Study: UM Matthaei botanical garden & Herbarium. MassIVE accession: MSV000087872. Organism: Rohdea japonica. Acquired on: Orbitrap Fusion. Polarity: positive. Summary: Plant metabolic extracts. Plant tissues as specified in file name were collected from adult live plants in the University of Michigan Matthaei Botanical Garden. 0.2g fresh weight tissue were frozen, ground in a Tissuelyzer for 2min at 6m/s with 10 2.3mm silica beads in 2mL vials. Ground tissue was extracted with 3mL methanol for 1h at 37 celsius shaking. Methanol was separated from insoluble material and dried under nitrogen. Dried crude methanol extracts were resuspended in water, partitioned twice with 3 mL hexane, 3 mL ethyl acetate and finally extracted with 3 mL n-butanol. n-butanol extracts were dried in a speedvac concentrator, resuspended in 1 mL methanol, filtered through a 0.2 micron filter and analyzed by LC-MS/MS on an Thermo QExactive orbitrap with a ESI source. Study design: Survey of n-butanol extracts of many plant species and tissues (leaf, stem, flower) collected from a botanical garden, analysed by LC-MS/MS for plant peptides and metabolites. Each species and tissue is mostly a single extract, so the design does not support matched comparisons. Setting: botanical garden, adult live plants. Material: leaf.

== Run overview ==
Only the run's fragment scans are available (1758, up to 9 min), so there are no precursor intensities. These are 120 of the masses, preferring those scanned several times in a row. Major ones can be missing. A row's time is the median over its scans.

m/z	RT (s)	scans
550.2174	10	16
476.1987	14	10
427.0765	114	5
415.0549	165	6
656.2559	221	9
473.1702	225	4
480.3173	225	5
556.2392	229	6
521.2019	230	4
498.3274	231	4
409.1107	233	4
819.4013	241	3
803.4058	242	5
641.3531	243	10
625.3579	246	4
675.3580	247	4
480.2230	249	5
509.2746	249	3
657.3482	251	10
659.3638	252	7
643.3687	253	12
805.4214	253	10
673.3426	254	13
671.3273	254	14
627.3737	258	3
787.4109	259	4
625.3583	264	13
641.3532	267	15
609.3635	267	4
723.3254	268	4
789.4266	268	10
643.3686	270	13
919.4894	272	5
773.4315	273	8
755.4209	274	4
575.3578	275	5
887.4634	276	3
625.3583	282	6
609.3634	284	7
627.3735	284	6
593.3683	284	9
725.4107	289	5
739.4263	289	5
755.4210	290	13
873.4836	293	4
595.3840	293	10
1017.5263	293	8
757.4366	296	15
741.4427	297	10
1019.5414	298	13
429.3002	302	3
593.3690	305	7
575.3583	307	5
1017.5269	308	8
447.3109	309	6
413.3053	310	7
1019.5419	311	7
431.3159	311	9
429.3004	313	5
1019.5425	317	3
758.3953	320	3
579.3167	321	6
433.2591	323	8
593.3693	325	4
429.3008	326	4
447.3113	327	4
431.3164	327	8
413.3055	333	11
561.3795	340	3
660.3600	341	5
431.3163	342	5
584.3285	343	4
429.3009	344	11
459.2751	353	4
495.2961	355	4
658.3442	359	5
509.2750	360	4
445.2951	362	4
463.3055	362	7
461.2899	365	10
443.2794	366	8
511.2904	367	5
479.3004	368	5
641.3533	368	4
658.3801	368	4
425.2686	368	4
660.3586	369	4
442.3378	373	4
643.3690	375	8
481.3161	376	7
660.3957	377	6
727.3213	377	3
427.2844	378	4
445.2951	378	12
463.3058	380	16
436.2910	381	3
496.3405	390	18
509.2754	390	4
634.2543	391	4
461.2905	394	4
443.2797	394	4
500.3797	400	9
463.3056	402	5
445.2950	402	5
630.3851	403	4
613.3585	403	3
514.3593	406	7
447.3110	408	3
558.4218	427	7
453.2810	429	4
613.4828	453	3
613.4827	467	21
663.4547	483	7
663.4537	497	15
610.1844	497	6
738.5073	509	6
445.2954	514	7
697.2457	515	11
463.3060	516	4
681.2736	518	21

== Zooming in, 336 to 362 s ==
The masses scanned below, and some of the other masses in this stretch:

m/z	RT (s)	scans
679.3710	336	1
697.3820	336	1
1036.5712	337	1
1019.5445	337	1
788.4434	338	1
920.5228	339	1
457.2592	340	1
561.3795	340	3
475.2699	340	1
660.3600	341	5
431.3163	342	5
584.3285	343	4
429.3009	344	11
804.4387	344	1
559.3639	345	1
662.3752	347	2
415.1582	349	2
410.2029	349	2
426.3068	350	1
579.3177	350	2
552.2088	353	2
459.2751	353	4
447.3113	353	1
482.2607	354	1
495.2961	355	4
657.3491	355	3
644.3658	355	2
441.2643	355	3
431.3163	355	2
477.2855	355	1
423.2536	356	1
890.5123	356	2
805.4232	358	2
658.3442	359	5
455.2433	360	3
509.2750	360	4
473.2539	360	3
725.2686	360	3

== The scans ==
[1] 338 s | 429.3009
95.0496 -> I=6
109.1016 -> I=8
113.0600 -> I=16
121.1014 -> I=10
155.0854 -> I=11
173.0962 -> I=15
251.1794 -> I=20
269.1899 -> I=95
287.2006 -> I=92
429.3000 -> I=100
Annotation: Ion formula C27H41O4+; adduct and structure open.
Assigned peaks:
- 429.3000: C27H41O4+ (precursor)
- 287.2006: C19H27O2+
- 269.1899: C19H25O+
- 251.1794: C19H23+
- 173.0962: C12H13O+
- 155.0854: C12H11+
- 121.1014: C9H13+
- 113.0600: C6H9O2+
- 109.1016: C8H13+
- 95.0496: C6H7O+

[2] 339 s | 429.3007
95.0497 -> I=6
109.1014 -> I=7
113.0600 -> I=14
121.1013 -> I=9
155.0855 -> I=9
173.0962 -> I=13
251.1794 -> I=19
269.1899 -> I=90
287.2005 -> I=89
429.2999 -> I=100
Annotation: Ion formula C27H41O4+; adduct and structure open.
Assigned peaks:
- 429.2999: C27H41O4+ (precursor)
- 287.2005: C19H27O2+
- 269.1899: C19H25O+
- 251.1794: C19H23+
- 173.0962: C12H13O+
- 155.0855: C12H11+
- 121.1013: C9H13+
- 113.0600: C6H9O2+
- 109.1014: C8H13+
- 95.0497: C6H7O+

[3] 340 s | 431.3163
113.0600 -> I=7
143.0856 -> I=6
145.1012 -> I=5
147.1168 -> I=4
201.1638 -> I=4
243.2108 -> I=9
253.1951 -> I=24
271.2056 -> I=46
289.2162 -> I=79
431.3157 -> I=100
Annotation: Ion formula C27H43O4+; adduct and structure open.
Assigned peaks:
- 431.3157: C27H43O4+ (precursor)
- 289.2162: C19H29O2+
- 271.2056: C19H27O+
- 253.1951: C19H25+
- 243.2108: C18H27+
- 201.1638: C15H21+
- 147.1168: C11H15+
- 145.1012: C11H13+
- 143.0856: C11H11+
- 113.0600: C6H9O2+

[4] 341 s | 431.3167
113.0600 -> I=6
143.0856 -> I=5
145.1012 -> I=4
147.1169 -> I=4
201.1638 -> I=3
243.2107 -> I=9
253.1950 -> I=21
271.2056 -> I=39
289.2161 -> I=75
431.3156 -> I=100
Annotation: Likely formula C27H42O4 ([M+H]+, ion C27H43O4+).
Candidates for C27H42O4 [M+H]+, with the chance of each:
- 1beta-Hydroxycrabbogenin, C=C1CCC2(OC1)OC1CC3C4CCC5CC(O)CC(O)C5(C)C4CCC3(C)C1C2C: 0.13
- other: 0.87
Assigned peaks:
- 431.3156: C27H43O4+ (precursor)
- 289.2161: C19H29O2+
- 271.2056: C19H27O+
- 253.1950: C19H25+
- 243.2107: C18H27+
- 201.1638: C15H21+
- 147.1169: C11H15+
- 145.1012: C11H13+
- 143.0856: C11H11+
- 113.0600: C6H9O2+

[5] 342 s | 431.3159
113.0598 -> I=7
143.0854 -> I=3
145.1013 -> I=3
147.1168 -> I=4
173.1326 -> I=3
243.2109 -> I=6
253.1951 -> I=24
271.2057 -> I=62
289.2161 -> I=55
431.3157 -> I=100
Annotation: Ion formula C27H43O4+; adduct and structure open.
Assigned peaks:
- 431.3157: C27H43O4+ (precursor)
- 289.2161: C19H29O2+
- 271.2057: C19H27O+
- 253.1951: C19H25+
- 243.2109: C18H27+
- 173.1326: C13H17+
- 147.1168: C11H15+
- 145.1013: C11H13+
- 143.0854: C11H11+
- 113.0598: C6H9O2+

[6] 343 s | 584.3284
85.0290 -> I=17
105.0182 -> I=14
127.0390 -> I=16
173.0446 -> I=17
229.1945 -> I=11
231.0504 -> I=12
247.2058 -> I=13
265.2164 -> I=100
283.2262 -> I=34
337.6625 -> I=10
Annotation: Candidate ion formulas, none certain: C26H50NO13+ 0.53. The first would be C26H46O13 as [M+NH4]+. If C26H50NO13+: assigned ions: 283.2262 C17H31O3+, 265.2164 C17H29O2+, 247.2058 C17H27O+, 231.0504 C9H11O7+, 229.1945 C17H25+, 173.0446 C7H9O5+, 127.0390 C6H7O3+, 105.0182 C3H5O4+, 85.0290 C4H5O2+. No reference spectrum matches.

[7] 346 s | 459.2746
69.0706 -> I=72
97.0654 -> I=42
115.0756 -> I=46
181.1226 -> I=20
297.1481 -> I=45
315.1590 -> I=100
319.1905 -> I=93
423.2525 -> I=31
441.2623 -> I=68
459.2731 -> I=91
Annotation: Ion formula C27H39O6+; adduct and structure open.
Assigned peaks:
- 459.2731: C27H39O6+ (precursor)
- 423.2525: C27H35O4+ (loss of 2 H2O)
- 319.1905: C19H27O4+
- 315.1590: C19H23O4+
- 297.1481: C19H21O3+
- 181.1226: C11H17O2+
- 115.0756: C6H11O2+
- 97.0654: C6H9O+
- 69.0706: C5H9+

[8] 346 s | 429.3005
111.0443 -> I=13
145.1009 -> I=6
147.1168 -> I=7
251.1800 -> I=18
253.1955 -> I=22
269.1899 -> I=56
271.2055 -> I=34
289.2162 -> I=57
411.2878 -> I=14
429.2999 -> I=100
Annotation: Ion formula C27H41O4+; adduct and structure open. Class: Steroids and steroid derivatives.
Assigned peaks:
- 429.2999: C27H41O4+ (precursor)
- 289.2162: C19H29O2+
- 271.2055: C19H27O+
- 269.1899: C19H25O+
- 253.1955: C19H25+
- 251.1800: C19H23+
- 147.1168: C11H15+
- 145.1009: C11H13+
- 111.0443: C6H7O2+

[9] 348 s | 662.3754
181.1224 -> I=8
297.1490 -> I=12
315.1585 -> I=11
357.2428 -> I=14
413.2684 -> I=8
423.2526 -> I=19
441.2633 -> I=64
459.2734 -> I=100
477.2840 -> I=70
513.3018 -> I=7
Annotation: Ion formula C32H56NO13+; adduct and structure open. A better scan would help confirm this. Much of the strong signal is not assigned to this ion.

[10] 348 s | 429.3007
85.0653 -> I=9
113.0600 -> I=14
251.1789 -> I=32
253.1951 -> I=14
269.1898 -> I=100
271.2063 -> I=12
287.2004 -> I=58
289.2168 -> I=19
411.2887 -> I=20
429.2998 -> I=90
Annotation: Ion formula C27H41O4+; adduct and structure open. Class: Steroids and steroid derivatives.
Assigned peaks:
- 429.2998: C27H41O4+ (precursor)
- 411.2887: C27H39O3+ (loss of H2O)
- 289.2168: C19H29O2+
- 287.2004: C19H27O2+
- 271.2063: C19H27O+
- 269.1898: C19H25O+
- 253.1951: C19H25+
- 251.1789: C19H23+
- 113.0600: C6H9O2+
- 85.0653: C5H9O+

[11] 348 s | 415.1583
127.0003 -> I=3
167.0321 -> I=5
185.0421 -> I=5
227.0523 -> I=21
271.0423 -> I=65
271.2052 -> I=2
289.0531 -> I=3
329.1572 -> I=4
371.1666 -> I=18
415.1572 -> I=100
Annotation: Likely formula C17H28O10 ([M+Na]+, ion C17H28NaO10+).
Candidates for C17H28O10 [M+Na]+, with the chance of each:
- CCCCCCCC(=O)OC1OC(COC(=O)CC(=O)O)C(O)C(O)C1O (in silico): 0.19
- other: 0.81
Assigned peaks:
- 415.1572: C17H28NaO10+ (precursor)
- 329.1572: C14H26NaO7+ (loss of C3H2O3)
- 289.0531: C9H14NaO9+
- 271.0423: C9H12NaO8+
- 227.0523: C8H12NaO6+
- 185.0421: C6H10NaO5+
- 167.0321: C6H8NaO4+
- 127.0003: C3H4NaO4+

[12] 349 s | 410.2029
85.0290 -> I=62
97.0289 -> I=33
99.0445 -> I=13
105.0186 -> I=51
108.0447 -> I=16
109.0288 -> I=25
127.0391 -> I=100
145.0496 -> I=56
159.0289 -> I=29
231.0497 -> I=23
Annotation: Elutes with scan 11, and together they fit one molecule, C17H28O10, as [M+Na]+ there and [M+NH4]+ here. The ion is then C17H32NO10+.
Candidates for C17H28O10 [M+NH4]+, with the chance of each:
- CCCCCCCC(=O)OC1OC(COC(=O)CC(=O)O)C(O)C(O)C1O (in silico): 0.19
- other: 0.81
Assigned peaks:
- 159.0289: C6H7O5+
- 145.0496: C6H9O4+
- 127.0391: C6H7O3+
- 109.0288: C6H5O2+
- 105.0186: C3H5O4+
- 99.0445: C5H7O2+
- 97.0289: C5H5O2+
- 85.0290: C4H5O2+

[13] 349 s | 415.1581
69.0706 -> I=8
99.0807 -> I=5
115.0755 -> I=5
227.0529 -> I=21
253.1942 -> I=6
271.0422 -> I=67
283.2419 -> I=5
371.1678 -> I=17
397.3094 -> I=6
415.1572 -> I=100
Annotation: Likely formula C17H28O10 ([M+Na]+, ion C17H28NaO10+).
Candidates for C17H28O10 [M+Na]+, with the chance of each:
- CCCCCCCC(=O)OC1OC(COC(=O)CC(=O)O)C(O)C(O)C1O (in silico): 0.12
- other: 0.88
Assigned peaks:
- 415.1572: C17H28NaO10+ (precursor)
- 371.1678: C16H28NaO8+ (loss of CO2)
- 271.0422: C9H12NaO8+
- 227.0529: C8H12NaO6+
- 115.0755: C6H11O2+
- 99.0807: C6H11O+
- 69.0706: C5H9+

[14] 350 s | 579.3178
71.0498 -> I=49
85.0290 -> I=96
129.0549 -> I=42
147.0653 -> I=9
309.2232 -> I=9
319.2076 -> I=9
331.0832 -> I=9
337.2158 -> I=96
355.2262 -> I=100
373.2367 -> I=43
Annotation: Tentatively CC(=O)OC1CC2(O)C3CCC4CC(OC5OC(C)C(O)C(O)C5O)CCC4(C)C3CCC2(C)C1C1=CC(=O)OC1 or a related isomer (C31H46O10, [M+H]+). Class: Steroids and steroid derivatives.
Assigned peaks:
- 373.2367: C23H33O4+
- 355.2262: C23H31O3+
- 337.2158: C23H29O2+
- 147.0653: C6H11O4+
- 129.0549: C6H9O3+
- 85.0290: C4H5O2+
- 71.0498: C4H7O+

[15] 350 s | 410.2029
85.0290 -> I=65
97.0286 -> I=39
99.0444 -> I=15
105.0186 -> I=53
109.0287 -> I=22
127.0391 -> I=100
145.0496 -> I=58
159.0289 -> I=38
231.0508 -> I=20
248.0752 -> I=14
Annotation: Comes out with scan 11, and the two masses fit one molecule, C17H28O10, as [M+Na]+ there and [M+NH4]+ here. So this ion is probably C17H32NO10+.
Candidates for C17H28O10 [M+NH4]+, with the chance of each:
- CCCCCCCC(=O)OC1OC(COC(=O)CC(=O)O)C(O)C(O)C1O (in silico): 0.19
- other: 0.81
Assigned peaks:
- 159.0289: C6H7O5+
- 145.0496: C6H9O4+
- 127.0391: C6H7O3+
- 109.0287: C6H5O2+
- 105.0186: C3H5O4+
- 99.0444: C5H7O2+
- 97.0286: C5H5O2+
- 85.0290: C4H5O2+

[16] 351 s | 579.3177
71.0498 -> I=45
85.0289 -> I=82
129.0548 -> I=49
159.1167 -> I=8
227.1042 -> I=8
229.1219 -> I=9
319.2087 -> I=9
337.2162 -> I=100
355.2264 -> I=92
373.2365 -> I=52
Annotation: Likely formula C31H46O10 ([M+H]+, ion C31H47O10+). Class: Steroids and steroid derivatives.
Assigned peaks:
- 373.2365: C23H33O4+
- 355.2264: C23H31O3+
- 337.2162: C23H29O2+
- 229.1219: C15H17O2+
- 159.1167: C12H15+
- 129.0548: C6H9O3+
- 85.0289: C4H5O2+
- 71.0498: C4H7O+

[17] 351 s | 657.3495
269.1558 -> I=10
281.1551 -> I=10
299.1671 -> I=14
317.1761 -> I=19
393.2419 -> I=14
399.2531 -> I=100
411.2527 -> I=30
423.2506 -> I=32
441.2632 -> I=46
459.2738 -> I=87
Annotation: Ion formula C33H53O13+; adduct and structure open. A better scan would help confirm this.
Assigned peaks:
- 459.2738: C27H39O6+
- 399.2531: C25H35O4+

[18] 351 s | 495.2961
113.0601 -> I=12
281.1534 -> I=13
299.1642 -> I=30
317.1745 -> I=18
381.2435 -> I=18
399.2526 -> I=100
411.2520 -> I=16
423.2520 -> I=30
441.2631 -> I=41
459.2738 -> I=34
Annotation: Ion formula C27H43O8+; adduct and structure open. Possibly formed in the source.
Assigned peaks:
- 459.2738: C27H39O6+ (loss of 2 H2O)
- 441.2631: C27H37O5+ (loss of 3 H2O)
- 399.2526: C25H35O4+
- 381.2435: C25H33O3+
- 317.1745: C19H25O4+
- 113.0601: C6H9O2+

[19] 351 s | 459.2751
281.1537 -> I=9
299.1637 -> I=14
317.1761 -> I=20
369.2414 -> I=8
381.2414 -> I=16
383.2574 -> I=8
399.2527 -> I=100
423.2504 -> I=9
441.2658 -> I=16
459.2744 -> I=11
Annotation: Ion formula probably C27H39O6+. Possibly formed in the source.
Assigned peaks:
- 459.2744: C27H39O6+ (precursor)
- 399.2527: C25H35O4+ (loss of C2H4O2)
- 383.2574: C25H35O3+ (loss of C2H4O3)
- 299.1637: C19H23O3+
- 281.1537: C19H21O2+

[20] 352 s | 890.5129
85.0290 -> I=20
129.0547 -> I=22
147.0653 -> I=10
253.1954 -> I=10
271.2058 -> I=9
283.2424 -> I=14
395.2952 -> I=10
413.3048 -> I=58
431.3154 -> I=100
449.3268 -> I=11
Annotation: Likely formula C44H72O17 ([M+NH4]+, ion C44H76NO17+).
Assigned peaks:
- 449.3268: C27H45O5+
- 431.3154: C27H43O4+
- 413.3048: C27H41O3+
- 395.2952: C27H39O2+
- 283.2424: C21H31+
- 271.2058: C19H27O+
- 253.1954: C19H25+
- 147.0653: C6H11O4+
- 129.0547: C6H9O3+
- 85.0290: C4H5O2+

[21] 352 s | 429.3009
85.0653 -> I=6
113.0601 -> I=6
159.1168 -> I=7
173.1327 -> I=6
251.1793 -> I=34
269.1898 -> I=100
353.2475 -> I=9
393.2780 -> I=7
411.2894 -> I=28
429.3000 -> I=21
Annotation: Ion formula C27H41O4+; adduct and structure open. Class: Steroids and steroid derivatives.
Assigned peaks:
- 429.3000: C27H41O4+ (precursor)
- 411.2894: C27H39O3+ (loss of H2O)
- 393.2780: C27H37O2+ (loss of 2 H2O)
- 353.2475: C24H33O2+ (loss of C3H8O2)
- 269.1898: C19H25O+
- 251.1793: C19H23+
- 173.1327: C13H17+
- 159.1168: C12H15+
- 113.0601: C6H9O2+
- 85.0653: C5H9O+

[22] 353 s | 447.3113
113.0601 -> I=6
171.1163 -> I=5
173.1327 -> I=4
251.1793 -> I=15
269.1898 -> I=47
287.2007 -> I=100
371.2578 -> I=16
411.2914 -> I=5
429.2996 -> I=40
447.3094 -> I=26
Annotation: Ion formula C27H43O5+; adduct and structure open.
Assigned peaks:
- 447.3094: C27H43O5+ (precursor)
- 429.2996: C27H41O4+ (loss of H2O)
- 371.2578: C24H35O3+ (loss of C3H8O2)
- 287.2007: C19H27O2+
- 269.1898: C19H25O+
- 173.1327: C13H17+
- 171.1163: C13H15+
- 113.0601: C6H9O2+

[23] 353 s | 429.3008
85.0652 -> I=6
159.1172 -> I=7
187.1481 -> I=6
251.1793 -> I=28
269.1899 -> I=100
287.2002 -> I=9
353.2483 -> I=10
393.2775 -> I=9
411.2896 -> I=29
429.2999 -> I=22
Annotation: Ion formula C27H41O4+; adduct and structure open. Class: Steroids and steroid derivatives.
Assigned peaks:
- 429.2999: C27H41O4+ (precursor)
- 411.2896: C27H39O3+ (loss of H2O)
- 353.2483: C24H33O2+ (loss of C3H8O2)
- 287.2002: C19H27O2+
- 269.1899: C19H25O+
- 251.1793: C19H23+
- 187.1481: C14H19+
- 159.1172: C12H15+
- 85.0652: C5H9O+

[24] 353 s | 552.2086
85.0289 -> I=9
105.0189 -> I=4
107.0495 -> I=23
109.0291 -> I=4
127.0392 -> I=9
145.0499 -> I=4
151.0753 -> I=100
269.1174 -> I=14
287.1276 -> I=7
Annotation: Ion formula probably C26H34NO12+. A better scan would help confirm this.
Assigned peaks:
- 287.1276: C17H19O4+
- 269.1174: C17H17O3+
- 151.0753: C9H11O2+
- 145.0499: C6H9O4+
- 127.0392: C6H7O3+
- 107.0495: C7H7O+
- 105.0189: C3H5O4+
- 85.0289: C4H5O2+

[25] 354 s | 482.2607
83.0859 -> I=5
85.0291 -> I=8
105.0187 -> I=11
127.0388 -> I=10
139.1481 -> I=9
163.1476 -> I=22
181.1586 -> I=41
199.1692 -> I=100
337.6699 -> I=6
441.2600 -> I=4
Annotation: Likely formula C21H36O11 ([M+NH4]+, ion C21H40NO11+).
Assigned peaks:
- 199.1692: C12H23O2+
- 181.1586: C12H21O+
- 163.1476: C12H19+
- 139.1481: C10H19+
- 127.0388: C6H7O3+
- 105.0187: C3H5O4+
- 85.0291: C4H5O2+
- 83.0859: C6H11+

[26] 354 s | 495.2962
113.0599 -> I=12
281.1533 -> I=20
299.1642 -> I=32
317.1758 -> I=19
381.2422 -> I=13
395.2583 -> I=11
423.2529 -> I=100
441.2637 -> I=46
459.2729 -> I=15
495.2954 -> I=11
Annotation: Ion formula C27H43O8+; adduct and structure open.
Assigned peaks:
- 495.2954: C27H43O8+ (precursor)
- 441.2637: C27H37O5+ (loss of 3 H2O)
- 423.2529: C27H35O4+
- 395.2583: C26H35O3+
- 381.2422: C25H33O3+
- 317.1758: C19H25O4+
- 113.0599: C6H9O2+

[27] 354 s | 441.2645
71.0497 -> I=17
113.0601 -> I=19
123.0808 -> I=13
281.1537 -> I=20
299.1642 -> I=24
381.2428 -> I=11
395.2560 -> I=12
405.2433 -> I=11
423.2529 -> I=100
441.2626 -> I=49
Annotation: Ion formula C27H37O5+; adduct and structure open.
Assigned peaks:
- 441.2626: C27H37O5+ (precursor)
- 423.2529: C27H35O4+ (loss of H2O)
- 405.2433: C27H33O3+ (loss of 2 H2O)
- 381.2428: C25H33O3+ (loss of C2H4O2)
- 299.1642: C19H23O3+
- 281.1537: C19H21O2+
- 123.0808: C8H11O+
- 113.0601: C6H9O2+
- 71.0497: C4H7O+

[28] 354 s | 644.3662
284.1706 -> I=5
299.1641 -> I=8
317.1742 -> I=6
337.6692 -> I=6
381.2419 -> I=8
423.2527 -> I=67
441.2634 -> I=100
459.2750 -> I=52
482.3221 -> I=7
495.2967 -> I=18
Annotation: No formula scored well. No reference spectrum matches.

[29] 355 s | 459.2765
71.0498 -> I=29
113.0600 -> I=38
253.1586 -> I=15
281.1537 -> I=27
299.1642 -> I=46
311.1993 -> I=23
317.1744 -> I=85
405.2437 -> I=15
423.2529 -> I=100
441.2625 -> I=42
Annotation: Precursor loses 3 H2O to 405.2437. Small ions: 113.0600 C6H9O2+. No formula scored well. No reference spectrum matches.

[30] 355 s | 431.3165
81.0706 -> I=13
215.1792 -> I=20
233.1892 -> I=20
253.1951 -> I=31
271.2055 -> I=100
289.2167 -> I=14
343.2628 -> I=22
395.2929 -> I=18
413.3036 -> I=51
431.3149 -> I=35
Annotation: Likely formula C27H42O4 ([M+H]+, ion C27H43O4+).
Assigned peaks:
- 431.3149: C27H43O4+ (precursor)
- 343.2628: C23H35O2+ (loss of C4H8O2)
- 289.2167: C19H29O2+
- 271.2055: C19H27O+
- 253.1951: C19H25+
- 233.1892: C16H25O+
- 215.1792: C16H23+
- 81.0706: C6H9+

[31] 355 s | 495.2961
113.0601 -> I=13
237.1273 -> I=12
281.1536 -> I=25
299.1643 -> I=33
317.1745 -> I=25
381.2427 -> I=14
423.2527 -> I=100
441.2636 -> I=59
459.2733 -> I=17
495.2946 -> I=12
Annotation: Ion formula C27H43O8+; adduct and structure open.
Assigned peaks:
- 495.2946: C27H43O8+ (precursor)
- 459.2733: C27H39O6+ (loss of 2 H2O)
- 441.2636: C27H37O5+ (loss of 3 H2O)
- 423.2527: C27H35O4+
- 381.2427: C25H33O3+
- 317.1745: C19H25O4+
- 237.1273: C17H17O+
- 113.0601: C6H9O2+

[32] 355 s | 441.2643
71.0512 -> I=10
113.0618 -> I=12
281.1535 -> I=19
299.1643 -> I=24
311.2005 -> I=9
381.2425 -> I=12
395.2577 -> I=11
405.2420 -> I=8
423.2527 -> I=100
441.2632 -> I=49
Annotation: Ion formula C27H37O5+; adduct and structure open.
Assigned peaks:
- 441.2632: C27H37O5+ (precursor)
- 423.2527: C27H35O4+ (loss of H2O)
- 405.2420: C27H33O3+ (loss of 2 H2O)
- 395.2577: C26H35O3+ (loss of CH2O2)
- 381.2425: C25H33O3+ (loss of C2H4O2)
- 311.2005: C21H27O2+
- 299.1643: C19H23O3+
- 281.1535: C19H21O2+

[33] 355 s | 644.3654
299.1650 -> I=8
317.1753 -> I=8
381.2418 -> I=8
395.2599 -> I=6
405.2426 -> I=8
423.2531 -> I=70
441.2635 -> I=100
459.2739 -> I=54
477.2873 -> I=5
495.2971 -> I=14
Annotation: No formula scored well. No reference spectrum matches.

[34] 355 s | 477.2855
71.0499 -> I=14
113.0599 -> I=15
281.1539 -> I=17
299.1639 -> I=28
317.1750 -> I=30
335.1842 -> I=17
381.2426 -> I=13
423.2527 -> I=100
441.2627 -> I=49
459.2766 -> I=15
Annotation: Ion formula C27H41O7+; adduct and structure open.
Assigned peaks:
- 441.2627: C27H37O5+ (loss of 2 H2O)
- 423.2527: C27H35O4+ (loss of 3 H2O)
- 381.2426: C25H33O3+
- 317.1750: C19H25O4+
- 299.1639: C19H23O3+
- 113.0599: C6H9O2+
- 71.0499: C4H7O+

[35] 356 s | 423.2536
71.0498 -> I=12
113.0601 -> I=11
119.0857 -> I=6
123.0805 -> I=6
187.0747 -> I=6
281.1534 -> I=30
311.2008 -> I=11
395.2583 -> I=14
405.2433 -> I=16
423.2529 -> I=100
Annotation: Ion formula probably C27H35O4+.
Assigned peaks:
- 423.2529: C27H35O4+ (precursor)
- 405.2433: C27H33O3+ (loss of H2O)
- 395.2583: C26H35O3+ (loss of CO)
- 311.2008: C21H27O2+
- 281.1534: C19H21O2+
- 187.0747: C12H11O2+
- 123.0805: C8H11O+
- 119.0857: C9H11+
- 113.0601: C6H9O2+
- 71.0498: C4H7O+

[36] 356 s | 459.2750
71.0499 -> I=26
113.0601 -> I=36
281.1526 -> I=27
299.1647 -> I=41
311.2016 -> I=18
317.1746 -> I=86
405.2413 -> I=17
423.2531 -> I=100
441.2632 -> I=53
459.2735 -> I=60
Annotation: Ion formula probably C27H39O6+. Possibly formed in the source.
Assigned peaks:
- 459.2735: C27H39O6+ (precursor)
- 441.2632: C27H37O5+ (loss of H2O)
- 423.2531: C27H35O4+ (loss of 2 H2O)
- 317.1746: C19H25O4+
- 311.2016: C21H27O2+
- 299.1647: C19H23O3+
- 113.0601: C6H9O2+
- 71.0499: C4H7O+

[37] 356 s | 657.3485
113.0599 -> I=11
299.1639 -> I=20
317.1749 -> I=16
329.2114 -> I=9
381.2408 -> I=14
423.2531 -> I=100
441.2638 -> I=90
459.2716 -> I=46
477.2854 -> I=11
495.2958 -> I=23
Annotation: Ion formula C33H53O13+; adduct and structure open. Much of the strong signal is not assigned to this ion.

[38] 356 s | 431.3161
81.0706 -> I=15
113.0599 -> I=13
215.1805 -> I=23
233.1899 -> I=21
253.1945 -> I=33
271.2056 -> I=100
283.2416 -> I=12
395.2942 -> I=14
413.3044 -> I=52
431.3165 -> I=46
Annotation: Ion formula C27H43O4+; adduct and structure open.
Assigned peaks:
- 431.3165: C27H43O4+ (precursor)
- 413.3044: C27H41O3+ (loss of H2O)
- 395.2942: C27H39O2+ (loss of 2 H2O)
- 283.2416: C21H31+
- 271.2056: C19H27O+
- 253.1945: C19H25+
- 233.1899: C16H25O+
- 215.1805: C16H23+
- 113.0599: C6H9O2+
- 81.0706: C6H9+

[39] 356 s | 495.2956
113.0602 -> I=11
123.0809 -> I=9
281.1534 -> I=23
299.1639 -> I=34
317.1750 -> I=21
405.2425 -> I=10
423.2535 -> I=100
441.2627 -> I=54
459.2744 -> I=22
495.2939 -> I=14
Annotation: Ion formula C27H43O8+; adduct and structure open.
Assigned peaks:
- 495.2939: C27H43O8+ (precursor)
- 459.2744: C27H39O6+ (loss of 2 H2O)
- 441.2627: C27H37O5+ (loss of 3 H2O)
- 423.2535: C27H35O4+
- 405.2425: C27H33O3+
- 317.1750: C19H25O4+
- 123.0809: C8H11O+
- 113.0602: C6H9O2+

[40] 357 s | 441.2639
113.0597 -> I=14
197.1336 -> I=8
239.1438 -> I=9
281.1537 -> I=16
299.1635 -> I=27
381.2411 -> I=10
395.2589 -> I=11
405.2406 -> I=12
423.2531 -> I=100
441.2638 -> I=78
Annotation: Ion formula C27H37O5+; adduct and structure open.
Assigned peaks:
- 441.2638: C27H37O5+ (precursor)
- 423.2531: C27H35O4+ (loss of H2O)
- 395.2589: C26H35O3+ (loss of CH2O2)
- 299.1635: C19H23O3+
- 281.1537: C19H21O2+
- 239.1438: C17H19O+
- 113.0597: C6H9O2+

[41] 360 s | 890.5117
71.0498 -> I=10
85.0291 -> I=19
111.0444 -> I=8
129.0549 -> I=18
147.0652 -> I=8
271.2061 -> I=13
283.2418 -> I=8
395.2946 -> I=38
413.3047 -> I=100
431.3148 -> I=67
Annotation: Likely formula C44H72O17 ([M+NH4]+, ion C44H76NO17+). Class: Steroids and steroid derivatives.
Assigned peaks:
- 431.3148: C27H43O4+
- 413.3047: C27H41O3+
- 395.2946: C27H39O2+
- 283.2418: C21H31+
- 271.2061: C19H27O+
- 147.0652: C6H11O4+
- 129.0549: C6H9O3+
- 111.0444: C6H7O2+
- 85.0291: C4H5O2+
- 71.0498: C4H7O+

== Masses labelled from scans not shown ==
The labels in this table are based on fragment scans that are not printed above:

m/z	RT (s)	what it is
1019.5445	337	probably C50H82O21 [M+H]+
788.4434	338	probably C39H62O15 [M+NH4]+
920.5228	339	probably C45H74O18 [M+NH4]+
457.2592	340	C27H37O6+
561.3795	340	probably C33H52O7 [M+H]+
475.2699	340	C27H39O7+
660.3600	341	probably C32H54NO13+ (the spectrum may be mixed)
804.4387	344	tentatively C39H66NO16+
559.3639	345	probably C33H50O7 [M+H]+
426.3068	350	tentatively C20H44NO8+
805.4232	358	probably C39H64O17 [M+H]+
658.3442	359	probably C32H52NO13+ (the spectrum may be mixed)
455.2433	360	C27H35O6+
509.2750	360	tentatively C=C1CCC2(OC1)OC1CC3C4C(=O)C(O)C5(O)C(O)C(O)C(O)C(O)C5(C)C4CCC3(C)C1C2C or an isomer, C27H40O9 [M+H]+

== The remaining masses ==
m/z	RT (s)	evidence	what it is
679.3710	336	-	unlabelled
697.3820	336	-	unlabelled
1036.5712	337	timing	probably [M+NH4]+ of the molecule that gives 1019.5445 (C50H82O21)
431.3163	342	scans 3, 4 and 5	probably C27H42O4 [M+H]+
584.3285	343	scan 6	unlabelled
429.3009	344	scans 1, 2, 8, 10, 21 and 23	C27H41O4+
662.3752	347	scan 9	probably C32H56NO13+ (the spectrum may be mixed)
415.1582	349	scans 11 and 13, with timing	probably [M+Na]+ of the molecule that gives 410.2029 (C17H28O10)
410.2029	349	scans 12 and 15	probably C17H28O10 [M+NH4]+
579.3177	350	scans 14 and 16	tentatively CC(=O)OC1CC2(O)C3CCC4CC(OC5OC(C)C(O)C(O)C5O)CCC4(C)C3CCC2(C)C1C1=CC(=O)OC1 or an isomer, C31H46O10 [M+H]+
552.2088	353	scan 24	tentatively C26H34NO12+
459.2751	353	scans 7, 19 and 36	C27H39O6+
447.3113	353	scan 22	C27H43O5+
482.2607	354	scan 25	probably C21H36O11 [M+NH4]+
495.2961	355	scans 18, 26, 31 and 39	probably C27H43O8+
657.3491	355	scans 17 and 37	probably C33H53O13+
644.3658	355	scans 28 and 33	unlabelled
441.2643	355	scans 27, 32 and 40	C27H37O5+
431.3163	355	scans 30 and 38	probably C27H42O4 [M+H]+
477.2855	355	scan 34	C27H41O7+
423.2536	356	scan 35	tentatively C27H35O4+
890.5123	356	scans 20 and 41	probably C44H72O17 [M+NH4]+
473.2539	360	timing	probably [M+H-2H2O]+ of the molecule that gives 509.2750 (C27H40O9)
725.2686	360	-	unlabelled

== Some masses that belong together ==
- At 337 s, 2 masses probably come from one molecule, C50H82O21: 1019.5445 [M+H]+ and 1036.5712 [M+NH4]+.
- At 349 s, 2 masses probably come from one molecule, C17H28O10: 410.2029 [M+NH4]+ and 415.1582 [M+Na]+.
- At 360 s, 2 masses probably come from one molecule, tentatively C=C1CCC2(OC1)OC1CC3C4C(=O)C(O)C5(O)C(O)C(O)C(O)C(O)C5(C)C4CCC3(C)C1C2C or an isomer (C27H40O9): 509.2750 [M+H]+ and 473.2539 [M+H-2H2O]+.